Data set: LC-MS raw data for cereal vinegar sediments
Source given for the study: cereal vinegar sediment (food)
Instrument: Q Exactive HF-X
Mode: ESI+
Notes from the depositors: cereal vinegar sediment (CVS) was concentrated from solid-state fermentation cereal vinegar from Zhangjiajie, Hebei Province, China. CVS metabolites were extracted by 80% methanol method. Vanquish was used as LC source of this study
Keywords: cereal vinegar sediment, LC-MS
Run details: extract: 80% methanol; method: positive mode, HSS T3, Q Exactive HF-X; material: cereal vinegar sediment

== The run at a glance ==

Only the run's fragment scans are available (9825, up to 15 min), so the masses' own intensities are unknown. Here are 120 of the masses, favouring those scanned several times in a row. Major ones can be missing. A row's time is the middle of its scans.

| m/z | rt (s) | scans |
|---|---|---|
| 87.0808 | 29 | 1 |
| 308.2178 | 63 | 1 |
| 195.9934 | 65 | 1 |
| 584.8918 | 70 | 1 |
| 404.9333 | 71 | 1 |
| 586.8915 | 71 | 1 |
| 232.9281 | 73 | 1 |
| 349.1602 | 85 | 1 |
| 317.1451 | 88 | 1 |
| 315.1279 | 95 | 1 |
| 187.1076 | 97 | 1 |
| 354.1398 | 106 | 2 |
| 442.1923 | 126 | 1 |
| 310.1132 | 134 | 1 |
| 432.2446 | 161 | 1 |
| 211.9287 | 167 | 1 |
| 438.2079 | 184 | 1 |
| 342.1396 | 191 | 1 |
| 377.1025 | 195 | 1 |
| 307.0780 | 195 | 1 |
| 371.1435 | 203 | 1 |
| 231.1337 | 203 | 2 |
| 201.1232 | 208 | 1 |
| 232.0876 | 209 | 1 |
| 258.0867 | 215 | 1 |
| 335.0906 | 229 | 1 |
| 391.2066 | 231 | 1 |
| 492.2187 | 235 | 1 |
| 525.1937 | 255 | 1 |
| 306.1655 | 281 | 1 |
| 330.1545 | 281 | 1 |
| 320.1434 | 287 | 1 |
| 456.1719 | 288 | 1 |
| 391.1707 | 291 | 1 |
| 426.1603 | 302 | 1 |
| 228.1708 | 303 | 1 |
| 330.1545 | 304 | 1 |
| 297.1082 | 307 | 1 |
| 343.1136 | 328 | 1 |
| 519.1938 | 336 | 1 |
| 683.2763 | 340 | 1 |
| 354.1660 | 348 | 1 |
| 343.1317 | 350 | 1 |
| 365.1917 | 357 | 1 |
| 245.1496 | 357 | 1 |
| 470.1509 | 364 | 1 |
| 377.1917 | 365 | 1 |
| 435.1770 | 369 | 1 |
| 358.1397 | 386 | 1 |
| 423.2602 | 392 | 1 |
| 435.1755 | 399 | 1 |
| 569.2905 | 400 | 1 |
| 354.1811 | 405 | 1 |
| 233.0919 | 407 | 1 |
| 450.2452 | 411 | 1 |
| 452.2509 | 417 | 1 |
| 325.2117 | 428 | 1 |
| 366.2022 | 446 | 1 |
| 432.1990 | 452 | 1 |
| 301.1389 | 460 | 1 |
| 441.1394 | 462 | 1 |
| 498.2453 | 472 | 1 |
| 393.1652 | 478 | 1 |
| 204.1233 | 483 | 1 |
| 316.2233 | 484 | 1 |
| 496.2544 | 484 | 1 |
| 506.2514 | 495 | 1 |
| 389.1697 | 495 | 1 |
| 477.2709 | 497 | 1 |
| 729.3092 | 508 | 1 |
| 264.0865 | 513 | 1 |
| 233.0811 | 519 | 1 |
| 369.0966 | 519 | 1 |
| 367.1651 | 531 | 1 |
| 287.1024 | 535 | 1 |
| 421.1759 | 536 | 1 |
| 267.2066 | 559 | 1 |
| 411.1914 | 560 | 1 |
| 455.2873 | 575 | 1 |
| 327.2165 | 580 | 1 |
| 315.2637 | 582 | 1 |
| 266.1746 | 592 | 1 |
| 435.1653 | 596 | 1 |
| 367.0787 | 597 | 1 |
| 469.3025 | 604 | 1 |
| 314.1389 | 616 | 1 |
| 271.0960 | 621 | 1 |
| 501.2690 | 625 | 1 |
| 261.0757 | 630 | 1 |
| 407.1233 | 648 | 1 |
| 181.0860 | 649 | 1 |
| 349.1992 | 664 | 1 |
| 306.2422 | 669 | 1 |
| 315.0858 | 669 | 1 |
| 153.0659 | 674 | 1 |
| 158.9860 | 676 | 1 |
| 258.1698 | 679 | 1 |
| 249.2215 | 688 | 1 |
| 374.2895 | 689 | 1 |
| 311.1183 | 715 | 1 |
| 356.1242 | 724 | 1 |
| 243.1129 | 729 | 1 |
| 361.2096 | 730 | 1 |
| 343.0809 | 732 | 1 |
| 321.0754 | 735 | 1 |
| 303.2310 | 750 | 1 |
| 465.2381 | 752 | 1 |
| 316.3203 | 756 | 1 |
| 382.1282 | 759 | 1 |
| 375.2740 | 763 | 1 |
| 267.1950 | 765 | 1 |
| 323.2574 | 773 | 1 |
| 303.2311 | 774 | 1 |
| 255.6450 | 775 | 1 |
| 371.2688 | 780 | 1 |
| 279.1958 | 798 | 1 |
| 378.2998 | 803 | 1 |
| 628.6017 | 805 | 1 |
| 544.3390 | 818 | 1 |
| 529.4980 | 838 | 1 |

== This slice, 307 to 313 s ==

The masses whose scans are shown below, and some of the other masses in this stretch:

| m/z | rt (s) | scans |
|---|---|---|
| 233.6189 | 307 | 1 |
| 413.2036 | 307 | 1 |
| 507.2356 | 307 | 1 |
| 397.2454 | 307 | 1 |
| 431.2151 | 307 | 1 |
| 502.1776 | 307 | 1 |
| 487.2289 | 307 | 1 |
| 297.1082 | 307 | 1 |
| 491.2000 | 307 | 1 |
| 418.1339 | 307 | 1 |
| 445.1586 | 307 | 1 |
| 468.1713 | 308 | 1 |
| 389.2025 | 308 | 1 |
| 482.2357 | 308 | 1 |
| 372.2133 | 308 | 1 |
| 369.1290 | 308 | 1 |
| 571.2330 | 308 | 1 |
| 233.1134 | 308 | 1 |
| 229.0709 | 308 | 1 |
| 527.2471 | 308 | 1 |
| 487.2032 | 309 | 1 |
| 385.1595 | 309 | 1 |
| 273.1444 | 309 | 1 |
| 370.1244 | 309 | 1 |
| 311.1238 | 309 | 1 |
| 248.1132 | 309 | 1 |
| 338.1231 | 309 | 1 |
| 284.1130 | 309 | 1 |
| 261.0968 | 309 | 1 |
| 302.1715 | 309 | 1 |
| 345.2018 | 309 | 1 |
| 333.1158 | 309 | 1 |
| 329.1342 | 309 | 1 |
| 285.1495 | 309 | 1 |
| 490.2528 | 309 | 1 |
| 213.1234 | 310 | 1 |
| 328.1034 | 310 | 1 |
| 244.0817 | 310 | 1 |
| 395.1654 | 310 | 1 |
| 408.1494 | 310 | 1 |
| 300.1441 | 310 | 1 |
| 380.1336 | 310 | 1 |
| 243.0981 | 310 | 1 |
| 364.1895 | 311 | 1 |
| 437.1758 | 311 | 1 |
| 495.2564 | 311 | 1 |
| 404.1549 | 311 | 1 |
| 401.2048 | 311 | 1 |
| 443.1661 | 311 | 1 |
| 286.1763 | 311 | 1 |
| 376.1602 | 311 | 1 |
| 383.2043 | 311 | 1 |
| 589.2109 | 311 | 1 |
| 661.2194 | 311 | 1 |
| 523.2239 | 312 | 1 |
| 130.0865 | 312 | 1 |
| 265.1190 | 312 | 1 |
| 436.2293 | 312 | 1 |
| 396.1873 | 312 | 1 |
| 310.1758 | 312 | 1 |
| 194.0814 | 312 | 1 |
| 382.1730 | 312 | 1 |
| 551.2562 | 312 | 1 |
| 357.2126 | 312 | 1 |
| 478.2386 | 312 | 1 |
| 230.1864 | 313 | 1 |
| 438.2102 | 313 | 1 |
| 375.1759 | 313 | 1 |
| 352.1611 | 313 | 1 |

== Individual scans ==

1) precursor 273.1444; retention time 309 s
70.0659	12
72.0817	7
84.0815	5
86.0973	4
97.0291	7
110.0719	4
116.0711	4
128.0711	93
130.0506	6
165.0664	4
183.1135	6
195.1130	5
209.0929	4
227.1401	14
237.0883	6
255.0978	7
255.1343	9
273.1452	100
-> Composition C12H21N2O5+; not identified further. Class: Carboxylic acids and derivatives.
Fragment ions:
- 70.0659 C4H8N+
- 72.0817 C4H10N+
- 84.0815 C5H10N+
- 86.0973 C5H12N+
- 97.0291 C5H5O2+
- 116.0711 C5H10NO2+
- 128.0711 C6H10NO2+
- 130.0506 C5H8NO3+
- 183.1135 C9H15N2O2+ loss of C3H6O3
- 195.1130 C10H15N2O2+ loss of C2H6O3
- 227.1401 C11H19N2O3+ loss of CH2O2
- 255.1343 C12H19N2O4+ loss of H2O
- 273.1452 C12H21N2O5+ (precursor)

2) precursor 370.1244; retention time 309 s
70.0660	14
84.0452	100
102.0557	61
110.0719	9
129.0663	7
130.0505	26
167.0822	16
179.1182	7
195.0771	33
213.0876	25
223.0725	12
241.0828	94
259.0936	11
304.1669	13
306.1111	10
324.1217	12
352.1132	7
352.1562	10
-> Composition C15H20N3O8+; not identified further.
Fragment ions:
- 70.0660 C4H8N+
- 84.0452 C4H6NO+
- 102.0557 C4H8NO2+
- 110.0719 C5H8N3+
- 129.0663 C5H9N2O2+
- 130.0505 C5H8NO3+
- 167.0822 C8H11N2O2+
- 179.1182 C10H15N2O+
- 195.0771 C9H11N2O3+
- 213.0876 C9H13N2O4+
- 223.0725 C10H11N2O4+
- 241.0828 C10H13N2O5+
- 259.0936 C10H15N2O6+
- 324.1217 C14H18N3O6+ loss of CH2O2

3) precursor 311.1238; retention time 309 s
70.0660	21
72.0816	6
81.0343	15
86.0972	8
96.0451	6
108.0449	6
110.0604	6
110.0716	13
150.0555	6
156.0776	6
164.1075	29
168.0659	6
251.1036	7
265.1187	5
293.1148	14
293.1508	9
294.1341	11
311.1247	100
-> Best ion formula, uncertain: C14H19N2O6+.
Fragment ions:
- 70.0660 C4H8N+
- 72.0816 C4H10N+
- 81.0343 C5H5O+
- 86.0972 C5H12N+
- 96.0451 C5H6NO+
- 108.0449 C6H6NO+
- 110.0604 C6H8NO+
- 150.0555 C8H8NO2+
- 164.1075 C10H14NO+
- 168.0659 C8H10NO3+
- 251.1036 C12H15N2O4+ loss of C2H4O2
- 265.1187 C13H17N2O4+ loss of CH2O2
- 293.1148 C14H17N2O5+ loss of H2O
- 311.1247 C14H19N2O6+ (precursor)

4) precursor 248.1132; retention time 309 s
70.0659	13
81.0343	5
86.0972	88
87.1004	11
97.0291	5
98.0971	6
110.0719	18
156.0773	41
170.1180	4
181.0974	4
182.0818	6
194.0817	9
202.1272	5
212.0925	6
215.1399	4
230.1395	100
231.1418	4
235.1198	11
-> Composition C10H18NO6+; not identified further. This ion alone may not settle the call.

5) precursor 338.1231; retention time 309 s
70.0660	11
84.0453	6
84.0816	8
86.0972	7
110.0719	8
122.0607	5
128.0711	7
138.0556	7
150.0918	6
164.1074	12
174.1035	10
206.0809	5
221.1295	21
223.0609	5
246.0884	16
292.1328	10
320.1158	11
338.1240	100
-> Mass differences fit C5H8O4 to 206.0809. Small ions: 174.1035 C10H12N3+, 164.1074 C10H14NO+, 150.0918 C9H12NO+, 138.0556 C7H8NO2+, 128.0711 C6H10NO2+, 122.0607 C7H8NO+, 110.0719 C5H8N3+, 86.0972 C5H12N+, 84.0816 C5H10N+, 84.0453 C4H6NO+, 70.0660 C4H8N+. Formula: undetermined. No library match.

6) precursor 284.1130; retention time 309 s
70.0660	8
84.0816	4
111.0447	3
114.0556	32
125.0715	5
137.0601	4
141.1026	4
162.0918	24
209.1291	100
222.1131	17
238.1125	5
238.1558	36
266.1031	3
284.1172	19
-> Small ions: 125.0715 C6H9N2O+, 114.0556 C5H8NO2+, 70.0660 C4H8N+. Formula: undetermined. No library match.

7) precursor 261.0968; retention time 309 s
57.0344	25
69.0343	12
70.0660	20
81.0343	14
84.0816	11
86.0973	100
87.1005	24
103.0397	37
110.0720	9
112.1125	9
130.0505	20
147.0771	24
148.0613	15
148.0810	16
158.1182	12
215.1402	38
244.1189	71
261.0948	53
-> Mass differences fit C6H12O6 to 81.0343. Small ions: 130.0505 C5H8NO3+, 110.0720 C5H8N3+, 103.0397 C4H7O3+, 86.0973 C5H12N+, 84.0816 C5H10N+, 81.0343 C5H5O+, 70.0660 C4H8N+, 69.0343 C4H5O+, 57.0344 C3H5O+. Formula: undetermined. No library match.

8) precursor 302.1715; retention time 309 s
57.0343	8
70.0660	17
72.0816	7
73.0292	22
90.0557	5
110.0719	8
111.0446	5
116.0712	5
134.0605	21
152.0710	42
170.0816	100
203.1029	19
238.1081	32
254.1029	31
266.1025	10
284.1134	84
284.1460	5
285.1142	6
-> Ion C13H24N3O5+, likely [M+H]+ of C13H23N3O5; structure open.
Fragment ions:
- 57.0343 C3H5O+
- 70.0660 C4H8N+
- 72.0816 C4H10N+
- 73.0292 C3H5O2+
- 90.0557 C3H8NO2+
- 110.0719 C5H8N3+
- 111.0446 C6H7O2+
- 116.0712 C5H10NO2+
- 134.0605 C8H8NO+
- 152.0710 C8H10NO2+
- 170.0816 C8H12NO3+
- 203.1029 C8H15N2O4+ loss of C5H9NO
- 238.1081 C12H16NO4+

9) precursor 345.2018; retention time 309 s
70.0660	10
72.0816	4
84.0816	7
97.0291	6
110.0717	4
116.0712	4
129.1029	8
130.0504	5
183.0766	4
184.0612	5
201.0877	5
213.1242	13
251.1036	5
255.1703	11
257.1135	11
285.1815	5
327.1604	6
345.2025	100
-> Best ion formula, uncertain: C16H29N2O6+. This spectrum alone may not be enough to confirm it.
Fragment ions:
- 70.0660 C4H8N+
- 72.0816 C4H10N+
- 84.0816 C5H10N+
- 97.0291 C5H5O2+
- 116.0712 C5H10NO2+
- 129.1029 C6H13N2O+
- 130.0504 C5H8NO3+
- 183.0766 C8H11N2O3+
- 184.0612 C8H10NO4+
- 201.0877 C8H13N2O4+
- 213.1242 C10H17N2O3+
- 257.1135 C11H17N2O5+ loss of C5H12O
- 285.1815 C14H25N2O4+ loss of C2H4O2
- 345.2025 C16H29N2O6+ (precursor)

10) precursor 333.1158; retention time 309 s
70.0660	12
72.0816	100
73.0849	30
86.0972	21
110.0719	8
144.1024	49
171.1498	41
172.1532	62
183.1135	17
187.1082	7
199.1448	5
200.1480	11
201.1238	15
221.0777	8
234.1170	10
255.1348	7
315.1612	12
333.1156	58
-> Small ions: 144.1024 C7H14NO2+, 110.0719 C5H8N3+, 86.0972 C5H12N+, 72.0816 C4H10N+, 70.0660 C4H8N+. Formula: undetermined. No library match.

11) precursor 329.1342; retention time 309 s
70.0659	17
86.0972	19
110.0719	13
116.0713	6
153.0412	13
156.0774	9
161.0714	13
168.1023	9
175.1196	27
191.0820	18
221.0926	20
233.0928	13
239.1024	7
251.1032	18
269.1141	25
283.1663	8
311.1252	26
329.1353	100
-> Ion C14H21N2O7+, likely [M+H]+ of C14H20N2O7; structure open.
Fragment ions:
- 70.0659 C4H8N+
- 86.0972 C5H12N+
- 116.0713 C5H10NO2+
- 161.0714 C9H9N2O+
- 168.1023 C9H14NO2+
- 191.0820 C10H11N2O2+
- 221.0926 C11H13N2O3+
- 233.0928 C12H13N2O3+
- 251.1032 C12H15N2O4+ loss of C2H6O3
- 269.1141 C12H17N2O5+ loss of C2H4O2
- 311.1252 C14H19N2O6+ loss of H2O
- 329.1353 C14H21N2O7+ (precursor)

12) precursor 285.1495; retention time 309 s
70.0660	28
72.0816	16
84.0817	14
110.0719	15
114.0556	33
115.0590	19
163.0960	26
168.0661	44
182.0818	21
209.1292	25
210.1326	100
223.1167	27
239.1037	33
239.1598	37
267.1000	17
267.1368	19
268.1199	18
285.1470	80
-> Small ions: 110.0719 C5H8N3+, 84.0817 C5H10N+, 72.0816 C4H10N+, 70.0660 C4H8N+. Formula: undetermined. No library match.

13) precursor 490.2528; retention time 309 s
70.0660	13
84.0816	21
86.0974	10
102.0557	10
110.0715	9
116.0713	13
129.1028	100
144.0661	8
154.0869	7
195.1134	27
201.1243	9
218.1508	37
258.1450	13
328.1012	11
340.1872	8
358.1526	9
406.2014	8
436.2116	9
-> Small ions: 154.0869 C8H12NO2+, 144.0661 C6H10NO3+, 129.1028 C6H13N2O+, 116.0713 C5H10NO2+, 110.0715 C5H8N3+, 102.0557 C4H8NO2+, 86.0974 C5H12N+, 84.0816 C5H10N+, 70.0660 C4H8N+. Candidate ion formulas, none certain: C25H36N3O7+, score 0.13. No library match.

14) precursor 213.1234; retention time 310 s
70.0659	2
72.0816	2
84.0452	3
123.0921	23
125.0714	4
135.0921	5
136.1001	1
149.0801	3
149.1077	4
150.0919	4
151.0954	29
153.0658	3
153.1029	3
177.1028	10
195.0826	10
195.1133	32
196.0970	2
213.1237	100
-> Composition C10H17N2O3+; not identified further. May be an in-source fragment.
Fragment ions:
- 70.0659 C4H8N+
- 72.0816 C4H10N+
- 84.0452 C4H6NO+
- 123.0921 C7H11N2+ loss of C3H6O3
- 125.0714 C6H9N2O+ loss of C4H8O2
- 135.0921 C8H11N2+ loss of C2H6O3
- 149.1077 C9H13N2+ loss of CH2O2 + H2O
- 150.0919 C9H12NO+ loss of CH5NO2
- 153.0658 C7H9N2O2+ loss of C3H8O
- 153.1029 C8H13N2O+ loss of C2H4O2
- 177.1028 C10H13N2O+ loss of 2 H2O
- 195.1133 C10H15N2O2+ loss of H2O
- 196.0970 C10H14NO3+ loss of NH3
- 213.1237 C10H17N2O3+ (precursor)

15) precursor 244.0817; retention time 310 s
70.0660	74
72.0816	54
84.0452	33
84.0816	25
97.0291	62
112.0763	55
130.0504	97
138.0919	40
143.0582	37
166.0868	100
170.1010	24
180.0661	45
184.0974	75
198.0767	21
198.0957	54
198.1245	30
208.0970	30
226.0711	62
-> Ion C10H14NO6+, likely [M+H]+ of C10H13NO6; structure open. Class: Carboxylic acids and derivatives.
Fragment ions:
- 70.0660 C4H8N+
- 72.0816 C4H10N+
- 84.0452 C4H6NO+
- 84.0816 C5H10N+
- 97.0291 C5H5O2+
- 112.0763 C6H10NO+
- 130.0504 C5H8NO3+
- 138.0919 C8H12NO+
- 166.0868 C9H12NO2+ loss of CH2O4
- 180.0661 C9H10NO3+ loss of CH2O2 + H2O
- 198.0767 C9H12NO4+ loss of CH2O2
- 226.0711 C10H12NO5+ loss of H2O

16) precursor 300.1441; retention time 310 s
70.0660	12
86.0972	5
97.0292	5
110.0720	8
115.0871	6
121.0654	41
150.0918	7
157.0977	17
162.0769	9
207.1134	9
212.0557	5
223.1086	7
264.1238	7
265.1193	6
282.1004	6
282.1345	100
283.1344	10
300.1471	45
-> Ion C14H22NO6+, likely [M+H]+ of C14H21NO6; structure open.
Fragment ions:
- 70.0660 C4H8N+
- 86.0972 C5H12N+
- 97.0292 C5H5O2+
- 121.0654 C8H9O+
- 150.0918 C9H12NO+
- 162.0769 C6H12NO4+
- 212.0557 C9H10NO5+ loss of C5H12O
- 264.1238 C14H18NO4+ loss of 2 H2O
- 282.1345 C14H20NO5+ loss of H2O
- 300.1471 C14H22NO6+ (precursor)

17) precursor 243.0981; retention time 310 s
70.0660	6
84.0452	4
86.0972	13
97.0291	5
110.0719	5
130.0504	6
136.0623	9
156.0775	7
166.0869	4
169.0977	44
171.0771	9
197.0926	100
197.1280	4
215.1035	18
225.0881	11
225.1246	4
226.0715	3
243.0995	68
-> Best ion formula, uncertain: C10H15N2O5+. Class: Carboxylic acids and derivatives.
Fragment ions:
- 70.0660 C4H8N+
- 86.0972 C5H12N+
- 97.0291 C5H5O2+
- 130.0504 C5H8NO3+
- 169.0977 C8H13N2O2+ loss of C2H2O3
- 171.0771 C7H11N2O3+ loss of C3H4O2
- 197.0926 C9H13N2O3+ loss of CH2O2
- 215.1035 C9H15N2O4+ loss of CO
- 225.0881 C10H13N2O4+ loss of H2O
- 243.0995 C10H15N2O5+ (precursor)

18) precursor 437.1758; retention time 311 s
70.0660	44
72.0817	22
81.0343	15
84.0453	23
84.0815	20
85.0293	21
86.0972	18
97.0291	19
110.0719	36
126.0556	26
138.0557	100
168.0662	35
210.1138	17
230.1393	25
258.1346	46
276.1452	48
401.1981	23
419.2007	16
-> [M+H]+ of C17H28N2O11; a weak lead is (NAG)(anMUR)-None, CC(=O)NC1C(OC2C3COC(O3)C(N)C2OC(C)C(=O)O)OC(CO)C(O)C1O or something close to it. This scan alone may not settle the call.
Fragment ions:
- 70.0660 C4H8N+
- 72.0817 C4H10N+
- 81.0343 C5H5O+
- 84.0453 C4H6NO+
- 84.0815 C5H10N+
- 85.0293 C4H5O2+
- 86.0972 C5H12N+
- 97.0291 C5H5O2+
- 126.0556 C6H8NO2+
- 138.0557 C7H8NO2+
- 168.0662 C8H10NO3+
- 210.1138 C11H16NO3+
- 230.1393 C11H20NO4+
- 258.1346 C12H20NO5+
- 276.1452 C12H22NO6+
Structure candidates for C17H28N2O11 [M+H]+, most likely first:
- (NAG)(anMUR)-None, CC(=O)NC1C(OC2C3COC(O3)C(N)C2OC(C)C(=O)O)OC(CO)C(O)C1O, p=0.16
- other, p=0.84

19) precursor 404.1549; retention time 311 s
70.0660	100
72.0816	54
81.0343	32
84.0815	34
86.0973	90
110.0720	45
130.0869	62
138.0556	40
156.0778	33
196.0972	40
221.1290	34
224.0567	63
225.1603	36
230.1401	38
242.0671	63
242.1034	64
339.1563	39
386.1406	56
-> Mass differences fit C6H10O5 to 242.1034. Small ions: 138.0556 C7H8NO2+, 130.0869 C6H12NO2+, 110.0720 C5H8N3+, 86.0973 C5H12N+, 84.0815 C5H10N+, 81.0343 C5H5O+, 72.0816 C4H10N+, 70.0660 C4H8N+. Formula: undetermined. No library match.

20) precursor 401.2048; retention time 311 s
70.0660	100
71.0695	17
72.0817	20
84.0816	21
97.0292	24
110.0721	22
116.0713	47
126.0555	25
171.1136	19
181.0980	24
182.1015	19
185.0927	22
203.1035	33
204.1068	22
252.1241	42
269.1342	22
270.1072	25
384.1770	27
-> Small ions: 171.1136 C8H15N2O2+, 126.0555 C6H8NO2+, 116.0713 C5H10NO2+, 97.0292 C5H5O2+, 84.0816 C5H10N+, 72.0817 C4H10N+, 70.0660 C4H8N+. Formula: undetermined. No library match.

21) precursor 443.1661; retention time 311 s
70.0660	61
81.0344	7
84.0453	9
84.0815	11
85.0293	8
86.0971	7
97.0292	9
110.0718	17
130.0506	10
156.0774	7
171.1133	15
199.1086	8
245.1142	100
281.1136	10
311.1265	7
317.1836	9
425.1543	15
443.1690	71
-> Mass differences fit C6H10O5 to 281.1136. Small ions: 156.0774 C6H10N3O2+, 130.0506 C5H8NO3+, 110.0718 C5H8N3+, 97.0292 C5H5O2+, 86.0971 C5H12N+, 85.0293 C4H5O2+, 84.0815 C5H10N+, 84.0453 C4H6NO+, 81.0344 C5H5O+, 70.0660 C4H8N+. Formula: undetermined. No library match.

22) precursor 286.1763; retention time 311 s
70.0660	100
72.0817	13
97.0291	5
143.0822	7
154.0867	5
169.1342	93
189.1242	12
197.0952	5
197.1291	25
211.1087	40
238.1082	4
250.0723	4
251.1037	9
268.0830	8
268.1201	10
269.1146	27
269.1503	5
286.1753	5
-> [M+H]+ of C13H23N3O4; a weak lead is Pro-Val-Ala, CC(NC(=O)C(NC(=O)C1CCCN1)C(C)C)C(=O)O or something close to it. Class: Carboxylic acids and derivatives.
Fragment ions:
- 70.0660 C4H8N+
- 72.0817 C4H10N+
- 97.0291 C5H5O2+
- 143.0822 C6H11N2O2+
- 154.0867 C8H12NO2+
- 169.1342 C9H17N2O+
- 189.1242 C8H17N2O3+ loss of C5H7NO
- 197.1291 C10H17N2O2+ loss of C3H7NO2
- 211.1087 C10H15N2O3+ loss of C3H9NO
- 269.1503 C13H21N2O4+ loss of NH3
- 286.1753 C13H24N3O4+ (precursor)
Structure candidates for C13H23N3O4 [M+H]+, most likely first:
- Pro-Val-Ala, CC(NC(=O)C(NC(=O)C1CCCN1)C(C)C)C(=O)O, p=0.16
- other, p=0.84

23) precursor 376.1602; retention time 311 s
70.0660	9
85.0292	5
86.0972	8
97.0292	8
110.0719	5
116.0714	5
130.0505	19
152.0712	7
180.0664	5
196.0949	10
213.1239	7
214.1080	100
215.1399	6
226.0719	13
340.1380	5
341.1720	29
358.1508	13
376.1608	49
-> Composition C16H26NO9+; not identified further.
Fragment ions:
- 70.0660 C4H8N+
- 85.0292 C4H5O2+
- 86.0972 C5H12N+
- 97.0292 C5H5O2+
- 116.0714 C5H10NO2+
- 130.0505 C5H8NO3+
- 152.0712 C8H10NO2+
- 180.0664 C9H10NO3+
- 214.1080 C10H16NO4+
- 226.0719 C10H12NO5+
- 358.1508 C16H24NO8+ loss of H2O
- 376.1608 C16H26NO9+ (precursor)

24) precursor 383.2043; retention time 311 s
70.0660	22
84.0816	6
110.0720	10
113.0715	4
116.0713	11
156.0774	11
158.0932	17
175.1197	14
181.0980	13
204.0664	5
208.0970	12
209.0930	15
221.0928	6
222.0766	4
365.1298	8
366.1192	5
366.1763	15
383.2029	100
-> Small ions: 158.0932 C6H12N3O2+, 156.0774 C6H10N3O2+, 116.0713 C5H10NO2+, 113.0715 C5H9N2O+, 110.0720 C5H8N3+, 84.0816 C5H10N+, 70.0660 C4H8N+. Candidate ion formulas, none certain: C16H27N6O5+, score 0.30. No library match. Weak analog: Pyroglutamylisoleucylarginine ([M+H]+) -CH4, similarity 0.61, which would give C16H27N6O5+.

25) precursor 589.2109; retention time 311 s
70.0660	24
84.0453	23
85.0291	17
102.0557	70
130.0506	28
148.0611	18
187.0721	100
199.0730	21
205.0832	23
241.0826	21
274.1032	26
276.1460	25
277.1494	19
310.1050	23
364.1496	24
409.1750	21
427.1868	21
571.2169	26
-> Small ions: 148.0611 C5H10NO4+, 130.0506 C5H8NO3+, 102.0557 C4H8NO2+, 85.0291 C4H5O2+, 84.0453 C4H6NO+, 70.0660 C4H8N+. Formula: undetermined. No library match.

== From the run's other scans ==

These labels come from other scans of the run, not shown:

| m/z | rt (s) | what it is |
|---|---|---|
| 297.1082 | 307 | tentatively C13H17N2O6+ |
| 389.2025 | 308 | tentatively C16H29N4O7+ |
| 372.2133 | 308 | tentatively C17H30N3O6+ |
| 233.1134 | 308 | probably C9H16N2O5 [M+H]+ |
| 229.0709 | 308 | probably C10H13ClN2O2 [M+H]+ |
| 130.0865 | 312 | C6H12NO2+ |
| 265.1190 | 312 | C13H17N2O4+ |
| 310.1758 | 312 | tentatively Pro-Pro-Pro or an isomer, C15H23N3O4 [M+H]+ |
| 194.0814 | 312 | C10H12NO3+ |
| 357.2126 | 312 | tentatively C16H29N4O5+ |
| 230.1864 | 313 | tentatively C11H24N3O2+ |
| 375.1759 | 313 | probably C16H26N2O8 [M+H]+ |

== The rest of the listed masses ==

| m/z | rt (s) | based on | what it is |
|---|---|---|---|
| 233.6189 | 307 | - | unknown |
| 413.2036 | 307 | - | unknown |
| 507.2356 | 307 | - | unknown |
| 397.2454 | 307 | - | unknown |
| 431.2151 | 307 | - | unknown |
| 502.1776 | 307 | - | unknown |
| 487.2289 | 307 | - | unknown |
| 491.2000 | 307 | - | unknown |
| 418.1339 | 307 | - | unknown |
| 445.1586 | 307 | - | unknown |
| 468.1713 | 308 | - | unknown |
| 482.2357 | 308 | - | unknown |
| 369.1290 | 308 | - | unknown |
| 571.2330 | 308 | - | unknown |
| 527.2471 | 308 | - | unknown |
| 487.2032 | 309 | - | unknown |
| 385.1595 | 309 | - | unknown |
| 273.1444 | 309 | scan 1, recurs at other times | C12H21N2O5+ (perhaps background, or a peak's tail) |
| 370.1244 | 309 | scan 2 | C15H20N3O8+ |
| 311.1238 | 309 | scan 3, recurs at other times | tentatively C14H19N2O6+ (perhaps background, or a peak's tail) |
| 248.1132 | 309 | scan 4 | probably C10H18NO6+ |
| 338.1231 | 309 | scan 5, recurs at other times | unknown (perhaps background, or a peak's tail) |
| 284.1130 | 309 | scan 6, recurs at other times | unknown (perhaps background, or a peak's tail) |
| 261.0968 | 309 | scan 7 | unknown |
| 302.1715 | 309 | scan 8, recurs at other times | probably C13H23N3O5 [M+H]+ (perhaps background, or a peak's tail) |
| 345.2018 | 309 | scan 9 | tentatively C16H29N2O6+ |
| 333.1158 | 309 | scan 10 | unknown |
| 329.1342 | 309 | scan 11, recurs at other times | probably C14H20N2O7 [M+H]+ (perhaps background, or a peak's tail) |
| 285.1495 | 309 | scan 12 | unknown |
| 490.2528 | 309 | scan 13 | unknown |
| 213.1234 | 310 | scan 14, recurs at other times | C10H17N2O3+ (perhaps background, or a peak's tail) |
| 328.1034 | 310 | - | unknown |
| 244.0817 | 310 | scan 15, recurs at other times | probably C10H13NO6 [M+H]+ (perhaps background, or a peak's tail) |
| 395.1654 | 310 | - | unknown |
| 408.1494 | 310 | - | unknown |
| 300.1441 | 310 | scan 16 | probably C14H21NO6 [M+H]+ |
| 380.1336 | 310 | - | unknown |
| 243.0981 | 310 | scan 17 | tentatively C10H15N2O5+ |
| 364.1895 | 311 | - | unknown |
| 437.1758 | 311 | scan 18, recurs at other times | tentatively (NAG)(anMUR)-None or an isomer, C17H28N2O11 [M+H]+ (perhaps background, or a peak's tail) |
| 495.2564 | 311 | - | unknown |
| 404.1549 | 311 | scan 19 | unknown |
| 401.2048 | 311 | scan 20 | unknown |
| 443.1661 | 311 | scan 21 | unknown |
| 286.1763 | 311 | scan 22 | tentatively Pro-Val-Ala or an isomer, C13H23N3O4 [M+H]+ |
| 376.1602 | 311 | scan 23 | C16H26NO9+ |
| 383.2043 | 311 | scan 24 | unknown |
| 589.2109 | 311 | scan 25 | unknown |
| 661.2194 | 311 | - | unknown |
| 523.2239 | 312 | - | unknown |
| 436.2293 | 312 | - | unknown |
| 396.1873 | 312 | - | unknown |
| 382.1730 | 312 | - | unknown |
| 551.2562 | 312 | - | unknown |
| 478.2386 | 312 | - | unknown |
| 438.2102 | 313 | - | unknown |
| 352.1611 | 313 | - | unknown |